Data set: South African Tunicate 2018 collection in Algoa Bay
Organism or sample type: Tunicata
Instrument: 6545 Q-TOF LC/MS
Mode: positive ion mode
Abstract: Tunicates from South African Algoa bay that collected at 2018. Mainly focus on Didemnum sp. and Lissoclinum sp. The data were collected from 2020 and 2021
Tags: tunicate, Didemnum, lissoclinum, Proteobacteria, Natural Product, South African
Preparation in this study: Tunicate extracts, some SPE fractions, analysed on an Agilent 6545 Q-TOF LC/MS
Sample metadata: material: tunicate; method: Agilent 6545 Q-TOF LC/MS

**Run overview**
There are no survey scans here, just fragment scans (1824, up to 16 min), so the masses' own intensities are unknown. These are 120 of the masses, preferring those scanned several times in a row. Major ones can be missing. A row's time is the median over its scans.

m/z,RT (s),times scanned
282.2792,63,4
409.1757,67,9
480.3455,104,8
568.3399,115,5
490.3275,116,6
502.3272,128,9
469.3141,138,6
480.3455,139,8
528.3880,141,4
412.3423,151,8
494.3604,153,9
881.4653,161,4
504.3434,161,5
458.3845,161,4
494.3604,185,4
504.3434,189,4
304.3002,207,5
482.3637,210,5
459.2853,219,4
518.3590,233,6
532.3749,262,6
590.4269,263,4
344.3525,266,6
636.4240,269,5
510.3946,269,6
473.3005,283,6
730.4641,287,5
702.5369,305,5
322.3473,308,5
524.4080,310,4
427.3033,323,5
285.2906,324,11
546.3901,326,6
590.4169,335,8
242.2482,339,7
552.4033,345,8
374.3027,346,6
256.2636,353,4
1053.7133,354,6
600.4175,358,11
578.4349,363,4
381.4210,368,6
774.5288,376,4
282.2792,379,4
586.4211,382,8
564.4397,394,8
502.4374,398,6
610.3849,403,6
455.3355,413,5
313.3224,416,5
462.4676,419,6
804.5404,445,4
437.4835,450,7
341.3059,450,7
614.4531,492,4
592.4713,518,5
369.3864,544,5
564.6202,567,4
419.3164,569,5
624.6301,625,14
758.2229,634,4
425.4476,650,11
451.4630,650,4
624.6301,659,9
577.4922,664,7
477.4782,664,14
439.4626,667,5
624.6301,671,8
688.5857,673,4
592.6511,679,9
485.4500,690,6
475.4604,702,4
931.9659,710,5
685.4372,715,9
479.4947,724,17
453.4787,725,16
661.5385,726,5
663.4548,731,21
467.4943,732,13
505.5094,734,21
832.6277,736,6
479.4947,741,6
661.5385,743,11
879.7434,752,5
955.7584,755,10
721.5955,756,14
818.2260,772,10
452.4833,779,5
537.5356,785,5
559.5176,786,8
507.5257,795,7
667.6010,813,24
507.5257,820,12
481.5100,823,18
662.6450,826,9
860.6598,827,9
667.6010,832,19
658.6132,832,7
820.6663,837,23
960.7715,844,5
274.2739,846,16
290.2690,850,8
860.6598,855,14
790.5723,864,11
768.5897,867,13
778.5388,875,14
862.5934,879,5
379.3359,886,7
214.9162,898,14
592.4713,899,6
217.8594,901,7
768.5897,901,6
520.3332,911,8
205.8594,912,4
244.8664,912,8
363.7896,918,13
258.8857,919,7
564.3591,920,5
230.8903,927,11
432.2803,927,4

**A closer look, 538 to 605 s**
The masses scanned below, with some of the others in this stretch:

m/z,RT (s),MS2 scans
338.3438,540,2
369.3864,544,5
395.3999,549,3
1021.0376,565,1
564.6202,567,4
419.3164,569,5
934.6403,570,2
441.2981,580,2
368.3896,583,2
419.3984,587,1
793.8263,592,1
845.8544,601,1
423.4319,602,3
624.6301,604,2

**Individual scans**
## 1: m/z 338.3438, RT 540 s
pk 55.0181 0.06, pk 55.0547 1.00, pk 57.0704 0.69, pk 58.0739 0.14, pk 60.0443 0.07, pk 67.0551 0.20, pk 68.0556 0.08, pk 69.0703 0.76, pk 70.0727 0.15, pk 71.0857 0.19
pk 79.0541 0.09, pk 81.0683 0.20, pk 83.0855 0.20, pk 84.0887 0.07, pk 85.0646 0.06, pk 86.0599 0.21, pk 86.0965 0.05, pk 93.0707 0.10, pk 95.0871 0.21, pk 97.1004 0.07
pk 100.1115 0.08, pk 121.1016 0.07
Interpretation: Likely formula C22H43NO ([M+H]+, ion C22H44NO+). Estimated probability 0.93. Likely class: Fatty Acyls.
Fragment ions: 121.1016 C9H13+; 100.1115 C6H14N+; 97.1004 C7H13+; 93.0707 C7H9+; 86.0965 C5H12N+; 86.0599 C4H8NO+; 85.0646 C5H9O+; 83.0855 C6H11+; 79.0541 C6H7+; 71.0857 C5H11+; 69.0703 C5H9+; 67.0551 C5H7+; 60.0443 C2H6NO+; 57.0704 C4H9+; 55.0547 C4H7+; 55.0181 C3H3O+

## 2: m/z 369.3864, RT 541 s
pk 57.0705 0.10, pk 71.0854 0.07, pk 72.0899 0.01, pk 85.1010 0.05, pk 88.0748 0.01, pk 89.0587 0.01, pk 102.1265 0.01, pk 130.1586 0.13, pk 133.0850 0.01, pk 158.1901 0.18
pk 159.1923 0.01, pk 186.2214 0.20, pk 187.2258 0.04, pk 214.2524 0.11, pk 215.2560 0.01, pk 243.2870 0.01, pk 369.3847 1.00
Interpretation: Likely formula C23H48N2O ([M+H]+, ion C23H49N2O+). Estimated probability 0.93.
Fragment ions: 369.3847 precursor; 214.2524 C14H32N+ (C9H17NO lost); 186.2214 C12H28N+ (C11H21NO lost); 158.1901 C10H24N+; 130.1586 C8H20N+; 85.1010 C6H13+; 71.0854 C5H11+; 57.0705 C4H9+
Possible structures for C23H48N2O [M+H]+ (probability): 1-decyl-3-dodecylurea, CCCCCCCCCCCCNC(=O)NCCCCCCCCCC 26%; 1-octyl-3-tetradecylurea, CCCCCCCCCCCCCCNC(=O)NCCCCCCCC 9%; something else 65%

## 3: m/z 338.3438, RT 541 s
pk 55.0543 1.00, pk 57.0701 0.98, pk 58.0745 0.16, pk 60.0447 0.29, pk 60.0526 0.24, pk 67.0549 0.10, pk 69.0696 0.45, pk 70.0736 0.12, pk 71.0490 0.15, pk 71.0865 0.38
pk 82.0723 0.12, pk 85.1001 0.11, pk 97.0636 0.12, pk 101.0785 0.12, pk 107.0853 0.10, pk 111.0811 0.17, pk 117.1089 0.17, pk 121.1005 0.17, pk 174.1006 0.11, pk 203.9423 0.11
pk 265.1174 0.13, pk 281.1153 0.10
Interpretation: Likely formula C22H43NO ([M+H]+, ion C22H44NO+). A better scan would help confirm this. Estimated probability 0.91.
Fragment ions: 121.1005 C9H13+; 111.0811 C7H11O+; 107.0853 C8H11+; 71.0490 C4H7O+; 69.0696 C5H9+; 67.0549 C5H7+; 60.0447 C2H6NO+; 57.0701 C4H9+; 55.0543 C4H7+

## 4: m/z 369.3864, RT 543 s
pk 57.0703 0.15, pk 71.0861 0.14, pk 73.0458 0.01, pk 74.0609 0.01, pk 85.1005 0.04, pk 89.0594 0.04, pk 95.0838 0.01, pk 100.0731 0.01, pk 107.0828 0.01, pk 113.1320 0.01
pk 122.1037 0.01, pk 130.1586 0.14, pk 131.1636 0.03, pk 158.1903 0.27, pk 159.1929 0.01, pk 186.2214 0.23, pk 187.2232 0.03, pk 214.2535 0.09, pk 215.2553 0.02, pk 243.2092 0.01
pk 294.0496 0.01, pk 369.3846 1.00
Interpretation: Likely formula C23H48N2O ([M+H]+, ion C23H49N2O+). Estimated probability 0.93.
Fragment ions: 369.3846 precursor; 214.2535 C14H32N+ (C9H17NO lost); 186.2214 C12H28N+ (C11H21NO lost); 158.1903 C10H24N+; 130.1586 C8H20N+; 85.1005 C6H13+; 74.0609 C3H8NO+; 71.0861 C5H11+; 57.0703 C4H9+
Possible structures for C23H48N2O [M+H]+ (probability): 1-decyl-3-dodecylurea, CCCCCCCCCCCCNC(=O)NCCCCCCCCCC 26%; 1-octyl-3-tetradecylurea, CCCCCCCCCCCCCCNC(=O)NCCCCCCCC 9%; something else 65%

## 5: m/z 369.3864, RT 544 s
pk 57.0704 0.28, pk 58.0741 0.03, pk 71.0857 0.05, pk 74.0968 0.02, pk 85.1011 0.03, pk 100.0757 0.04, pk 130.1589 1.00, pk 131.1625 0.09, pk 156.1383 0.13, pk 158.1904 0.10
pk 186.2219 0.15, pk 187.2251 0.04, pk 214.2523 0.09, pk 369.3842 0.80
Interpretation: Likely formula C23H48N2O ([M+H]+, ion C23H49N2O+). Estimated probability 0.87.
Fragment ions: 369.3842 precursor; 214.2523 C14H32N+ (C9H17NO lost); 186.2219 C12H28N+ (C11H21NO lost); 158.1904 C10H24N+; 156.1383 C9H18NO+; 130.1589 C8H20N+; 71.0857 C5H11+; 57.0704 C4H9+
Possible structures for C23H48N2O [M+H]+ (probability): CCCCCCCCCCCCCCNC(=O)N(CCCC)CCCC (in silico) 14%; something else 86%

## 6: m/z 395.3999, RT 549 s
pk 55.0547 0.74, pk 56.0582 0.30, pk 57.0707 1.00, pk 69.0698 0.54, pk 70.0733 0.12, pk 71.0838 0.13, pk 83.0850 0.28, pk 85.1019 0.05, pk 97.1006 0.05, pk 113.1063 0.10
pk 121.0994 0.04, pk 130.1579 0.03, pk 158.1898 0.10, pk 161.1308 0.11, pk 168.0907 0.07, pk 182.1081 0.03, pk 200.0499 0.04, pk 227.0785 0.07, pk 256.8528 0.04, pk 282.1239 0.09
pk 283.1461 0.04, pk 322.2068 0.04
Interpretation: Tentative composition C25H51N2O+. A better scan would help confirm this. Estimated probability 0.73.
Fragment ions: 158.1898 C10H24N+; 113.1063 C6H13N2+; 97.1006 C7H13+; 85.1019 C6H13+; 83.0850 C6H11+; 69.0698 C5H9+; 57.0707 C4H9+; 55.0547 C4H7+

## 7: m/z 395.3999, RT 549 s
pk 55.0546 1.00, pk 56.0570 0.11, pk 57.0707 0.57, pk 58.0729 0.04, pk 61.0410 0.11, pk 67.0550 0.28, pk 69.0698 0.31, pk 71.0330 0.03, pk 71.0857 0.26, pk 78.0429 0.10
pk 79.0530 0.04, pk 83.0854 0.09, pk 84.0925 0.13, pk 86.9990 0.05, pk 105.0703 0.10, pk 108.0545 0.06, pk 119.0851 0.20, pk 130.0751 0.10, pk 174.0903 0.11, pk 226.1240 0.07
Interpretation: Tentative composition C25H51N2O+. A better scan would help confirm this. Estimated probability 0.73.
Fragment ions: 119.0851 C9H11+; 105.0703 C8H9+; 83.0854 C6H11+; 71.0857 C5H11+; 69.0698 C5H9+; 67.0550 C5H7+; 57.0707 C4H9+; 55.0546 C4H7+

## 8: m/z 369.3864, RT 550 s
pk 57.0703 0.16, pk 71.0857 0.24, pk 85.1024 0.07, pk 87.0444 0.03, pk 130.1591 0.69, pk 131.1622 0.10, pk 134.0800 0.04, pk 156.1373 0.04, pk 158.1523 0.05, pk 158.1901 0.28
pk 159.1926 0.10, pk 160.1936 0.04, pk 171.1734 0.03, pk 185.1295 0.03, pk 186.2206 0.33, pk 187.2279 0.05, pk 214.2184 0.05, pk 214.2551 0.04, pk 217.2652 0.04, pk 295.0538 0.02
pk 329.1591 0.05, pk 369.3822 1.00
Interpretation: Likely formula C23H48N2O ([M+H]+, ion C23H49N2O+). A better scan would help confirm this. Estimated probability 0.80.
Fragment ions: 369.3822 precursor; 186.2206 C12H28N+ (C11H21NO lost); 171.1734 C11H23O+ (C12H26N2 lost); 158.1901 C10H24N+; 156.1373 C9H18NO+; 130.1591 C8H20N+; 71.0857 C5H11+; 57.0703 C4H9+

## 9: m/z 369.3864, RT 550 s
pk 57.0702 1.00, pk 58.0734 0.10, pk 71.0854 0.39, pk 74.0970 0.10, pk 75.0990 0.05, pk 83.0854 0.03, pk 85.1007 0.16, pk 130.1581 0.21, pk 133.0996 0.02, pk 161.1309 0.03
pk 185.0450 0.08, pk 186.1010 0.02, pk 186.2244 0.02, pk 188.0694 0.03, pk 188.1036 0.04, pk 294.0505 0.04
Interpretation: Likely formula C23H48N2O ([M+H]+, ion C23H49N2O+). Estimated probability 0.85. Likely class: Organic carbonic acids and derivatives. A better scan would help confirm this.
Fragment ions: 130.1581 C8H20N+; 85.1007 C6H13+; 74.0970 C4H12N+; 71.0854 C5H11+; 57.0702 C4H9+
Possible structures for C23H48N2O [M+H]+ (probability): 1-decyl-3-dodecylurea, CCCCCCCCCCCCNC(=O)NCCCCCCCCCC 21%; 1-octyl-3-tetradecylurea, CCCCCCCCCCCCCCNC(=O)NCCCCCCCC 8%; something else 71%

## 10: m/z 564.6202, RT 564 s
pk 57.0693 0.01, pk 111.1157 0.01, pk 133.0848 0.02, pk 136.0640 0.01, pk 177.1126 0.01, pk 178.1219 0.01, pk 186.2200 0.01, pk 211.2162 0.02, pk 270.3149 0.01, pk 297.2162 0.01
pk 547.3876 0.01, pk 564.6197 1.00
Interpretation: Tentative composition C37H78N3+. A better scan would help confirm this.

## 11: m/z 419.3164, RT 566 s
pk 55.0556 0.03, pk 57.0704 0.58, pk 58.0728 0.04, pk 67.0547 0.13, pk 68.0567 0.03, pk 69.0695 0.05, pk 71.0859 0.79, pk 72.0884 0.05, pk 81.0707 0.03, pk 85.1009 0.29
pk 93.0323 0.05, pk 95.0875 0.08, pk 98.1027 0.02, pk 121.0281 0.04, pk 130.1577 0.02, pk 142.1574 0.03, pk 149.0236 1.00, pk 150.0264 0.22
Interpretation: [M+H]+ of Diisononyl phthalate (C26H42O4); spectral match. CC(C)CCCCCCOC(=O)c1ccccc1C(=O)OCCCCCCC(C)C Isomers are not excluded.
Fragment ions: 149.0236 C8H5O3+; 121.0281 C7H5O2+; 85.1009 C6H13+; 71.0859 C5H11+; 57.0704 C4H9+

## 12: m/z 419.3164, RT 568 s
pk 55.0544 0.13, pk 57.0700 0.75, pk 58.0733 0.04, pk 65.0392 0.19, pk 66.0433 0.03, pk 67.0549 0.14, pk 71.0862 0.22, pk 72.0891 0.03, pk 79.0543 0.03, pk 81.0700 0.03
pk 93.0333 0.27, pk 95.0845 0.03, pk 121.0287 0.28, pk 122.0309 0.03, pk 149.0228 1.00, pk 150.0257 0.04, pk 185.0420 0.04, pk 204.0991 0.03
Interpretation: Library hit: Diisononyl phthalate; C26H42O4; [M+H]+; CC(C)CCCCCCOC(=O)c1ccccc1C(=O)OCCCCCCC(C)C. Stereochemistry is not determined.
Fragment ions: 149.0228 C8H5O3+; 121.0287 C7H5O2+; 93.0333 C6H5O+; 71.0862 C5H11+; 65.0392 C5H5+; 57.0700 C4H9+

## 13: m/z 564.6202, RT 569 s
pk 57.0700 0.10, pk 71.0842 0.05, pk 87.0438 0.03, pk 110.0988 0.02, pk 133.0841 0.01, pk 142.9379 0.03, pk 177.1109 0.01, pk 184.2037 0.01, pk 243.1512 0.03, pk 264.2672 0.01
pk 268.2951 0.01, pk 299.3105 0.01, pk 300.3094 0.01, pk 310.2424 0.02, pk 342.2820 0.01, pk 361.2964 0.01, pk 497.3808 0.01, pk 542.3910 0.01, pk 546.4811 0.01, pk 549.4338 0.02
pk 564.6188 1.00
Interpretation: Tentative composition C37H78N3+. A better scan would help confirm this.

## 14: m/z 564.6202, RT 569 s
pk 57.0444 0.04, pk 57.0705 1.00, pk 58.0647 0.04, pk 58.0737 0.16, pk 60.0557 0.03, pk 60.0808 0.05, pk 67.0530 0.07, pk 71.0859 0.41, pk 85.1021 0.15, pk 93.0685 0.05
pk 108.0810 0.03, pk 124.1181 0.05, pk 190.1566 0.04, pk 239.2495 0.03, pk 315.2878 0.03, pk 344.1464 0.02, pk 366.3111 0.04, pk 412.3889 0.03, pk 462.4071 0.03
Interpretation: Tentative composition C37H78N3+. A better scan would help confirm this. Estimated probability 0.72.
Fragment ions: 85.1021 C6H13+; 71.0859 C5H11+; 60.0808 C3H10N+; 58.0647 C3H8N+; 57.0705 C4H9+

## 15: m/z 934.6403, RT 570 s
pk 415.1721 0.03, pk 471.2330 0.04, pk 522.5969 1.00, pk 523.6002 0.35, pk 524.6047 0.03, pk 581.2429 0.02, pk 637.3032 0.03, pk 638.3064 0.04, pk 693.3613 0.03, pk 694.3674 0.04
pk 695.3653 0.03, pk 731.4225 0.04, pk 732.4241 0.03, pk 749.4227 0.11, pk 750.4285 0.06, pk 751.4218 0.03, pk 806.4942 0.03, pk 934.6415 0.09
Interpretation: Tentative composition C56H88NO10+. A better scan would help confirm this. Estimated probability 0.86.
Fragment ions: 934.6415 precursor; 749.4227 C44H61O10+ (C12H27N lost); 522.5969 C36H76N+

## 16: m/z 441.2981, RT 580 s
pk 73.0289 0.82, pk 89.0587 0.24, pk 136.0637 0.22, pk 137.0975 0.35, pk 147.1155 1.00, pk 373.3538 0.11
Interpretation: Tentative composition C26H42NaO4+. A better scan would help confirm this.

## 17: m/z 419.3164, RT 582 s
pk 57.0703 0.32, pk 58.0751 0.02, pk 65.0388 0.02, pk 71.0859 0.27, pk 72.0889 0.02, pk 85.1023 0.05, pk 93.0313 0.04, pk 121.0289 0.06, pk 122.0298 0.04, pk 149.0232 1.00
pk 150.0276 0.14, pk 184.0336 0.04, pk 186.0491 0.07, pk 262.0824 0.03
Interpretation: C26H42O4, seen as [M+H]+. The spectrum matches Diisononyl phthalate, CC(C)CCCCCCOC(=O)c1ccccc1C(=O)OCCCCCCC(C)C (MSI level 2). A positional isomer or stereoisomer could give the same spectrum.
Fragment ions: 149.0232 C8H5O3+; 121.0289 C7H5O2+; 71.0859 C5H11+; 57.0703 C4H9+

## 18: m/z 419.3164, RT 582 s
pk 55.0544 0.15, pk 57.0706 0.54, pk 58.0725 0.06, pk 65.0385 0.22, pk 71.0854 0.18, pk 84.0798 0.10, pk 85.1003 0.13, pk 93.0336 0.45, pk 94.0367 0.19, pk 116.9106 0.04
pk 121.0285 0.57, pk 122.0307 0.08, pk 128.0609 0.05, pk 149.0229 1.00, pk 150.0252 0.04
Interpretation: [M+H]+, C26H42O4, CC(C)CCCCCCOC(=O)c1ccccc1C(=O)OCCCCCCC(C)C, Diisononyl phthalate [level 2] Regioisomers cannot be ruled out by MS2.
Fragment ions: 149.0229 C8H5O3+; 121.0285 C7H5O2+; 93.0336 C6H5O+; 71.0854 C5H11+; 65.0385 C5H5+; 57.0706 C4H9+

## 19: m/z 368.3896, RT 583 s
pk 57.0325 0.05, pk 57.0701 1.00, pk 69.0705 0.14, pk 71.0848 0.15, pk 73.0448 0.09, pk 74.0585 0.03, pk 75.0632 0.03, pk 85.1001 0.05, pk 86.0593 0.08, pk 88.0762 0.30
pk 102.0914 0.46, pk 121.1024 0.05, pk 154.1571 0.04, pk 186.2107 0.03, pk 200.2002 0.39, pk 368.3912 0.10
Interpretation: Likely formula C24H49NO ([M+H]+, ion C24H50NO+). Estimated probability 0.93. Likely class: Fatty Acyls.
Fragment ions: 368.3912 precursor; 200.2002 C12H26NO+ (C12H24 lost); 102.0914 C5H12NO+; 88.0762 C4H10NO+; 86.0593 C4H8NO+; 71.0848 C5H11+; 69.0705 C5H9+; 57.0701 C4H9+
Possible structures for C24H49NO [M+H]+ (probability): tetracosanamide, CCCCCCCCCCCCCCCCCCCCCCCC(N)=O 48%; N-dodecyldodecanamide, CCCCCCCCCCCCNC(=O)CCCCCCCCCCC 5%; N-octylhexadecanamide, CCCCCCCCCCCCCCCC(=O)NCCCCCCCC 4%; something else 43%

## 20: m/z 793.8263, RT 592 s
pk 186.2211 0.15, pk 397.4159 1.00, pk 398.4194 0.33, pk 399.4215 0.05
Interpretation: Tentative composition C50H105N4O2+. Estimated probability 0.79.
Fragment ions: 397.4159 C25H53N2O+; 186.2211 C12H28N+

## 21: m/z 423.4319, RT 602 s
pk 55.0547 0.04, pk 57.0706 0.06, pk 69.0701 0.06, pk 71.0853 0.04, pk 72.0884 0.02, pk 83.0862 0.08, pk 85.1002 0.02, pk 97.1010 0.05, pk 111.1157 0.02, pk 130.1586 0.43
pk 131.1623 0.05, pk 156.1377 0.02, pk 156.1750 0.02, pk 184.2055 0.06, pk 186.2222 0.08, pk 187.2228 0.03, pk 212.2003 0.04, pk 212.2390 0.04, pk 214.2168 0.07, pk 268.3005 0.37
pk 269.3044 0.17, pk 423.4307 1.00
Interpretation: Likely formula C27H54N2O ([M+H]+, ion C27H55N2O+). Estimated probability 0.94.
Fragment ions: 423.4307 precursor; 268.3005 C18H38N+ (C9H17NO lost); 214.2168 C13H28NO+; 212.2003 C13H26NO+; 186.2222 C12H28N+; 184.2055 C12H26N+; 156.1377 C9H18NO+; 130.1586 C8H20N+; 97.1010 C7H13+; 85.1002 C6H13+; 83.0862 C6H11+; 71.0853 C5H11+; 69.0701 C5H9+; 57.0706 C4H9+; 55.0547 C4H7+
Possible structures for C27H54N2O [M+H]+ (probability): CCCCCCCCC=CCCCCCCCCNC(=O)NCCCCCCCC (in silico) 22%; something else 78%

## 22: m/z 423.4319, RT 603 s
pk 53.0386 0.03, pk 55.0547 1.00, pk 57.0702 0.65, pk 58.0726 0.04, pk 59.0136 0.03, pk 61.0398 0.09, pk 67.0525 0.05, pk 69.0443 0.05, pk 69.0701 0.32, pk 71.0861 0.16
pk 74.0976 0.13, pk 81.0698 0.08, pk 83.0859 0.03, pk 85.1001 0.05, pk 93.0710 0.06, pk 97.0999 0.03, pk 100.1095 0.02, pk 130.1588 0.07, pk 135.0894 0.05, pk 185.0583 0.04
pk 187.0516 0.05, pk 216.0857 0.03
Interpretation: Likely formula C27H54N2O ([M+H]+, ion C27H55N2O+). Estimated probability 0.95.
Fragment ions: 130.1588 C8H20N+; 81.0698 C6H9+; 71.0861 C5H11+; 69.0701 C5H9+; 69.0443 C3H5N2+; 57.0702 C4H9+; 55.0547 C4H7+

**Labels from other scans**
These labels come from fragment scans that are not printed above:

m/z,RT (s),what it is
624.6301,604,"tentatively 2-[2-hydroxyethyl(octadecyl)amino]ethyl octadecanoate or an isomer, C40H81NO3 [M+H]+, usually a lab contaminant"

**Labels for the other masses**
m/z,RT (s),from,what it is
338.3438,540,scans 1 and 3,probably C22H43NO [M+H]+
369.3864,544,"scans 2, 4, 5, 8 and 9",probably C23H48N2O [M+H]+
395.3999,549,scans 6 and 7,tentatively C25H51N2O+
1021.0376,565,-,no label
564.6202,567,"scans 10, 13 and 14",tentatively C37H78N3+
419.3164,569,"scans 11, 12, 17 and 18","putatively Diisononyl phthalate or an isomer, C26H42O4 [M+H]+, usually a lab contaminant"
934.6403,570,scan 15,tentatively C56H88NO10+
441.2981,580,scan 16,tentatively C26H42NaO4+
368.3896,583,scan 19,probably C24H49NO [M+H]+
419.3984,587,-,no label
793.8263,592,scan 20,tentatively C50H105N4O2+
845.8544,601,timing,probably [2M+H]+ of the molecule that gives 423.4319 (C27H54N2O)
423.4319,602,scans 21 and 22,probably C27H54N2O [M+H]+

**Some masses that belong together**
- At 602 s, 2 masses probably come from one molecule, C27H54N2O: 423.4319 [M+H]+ and 845.8544 [2M+H]+.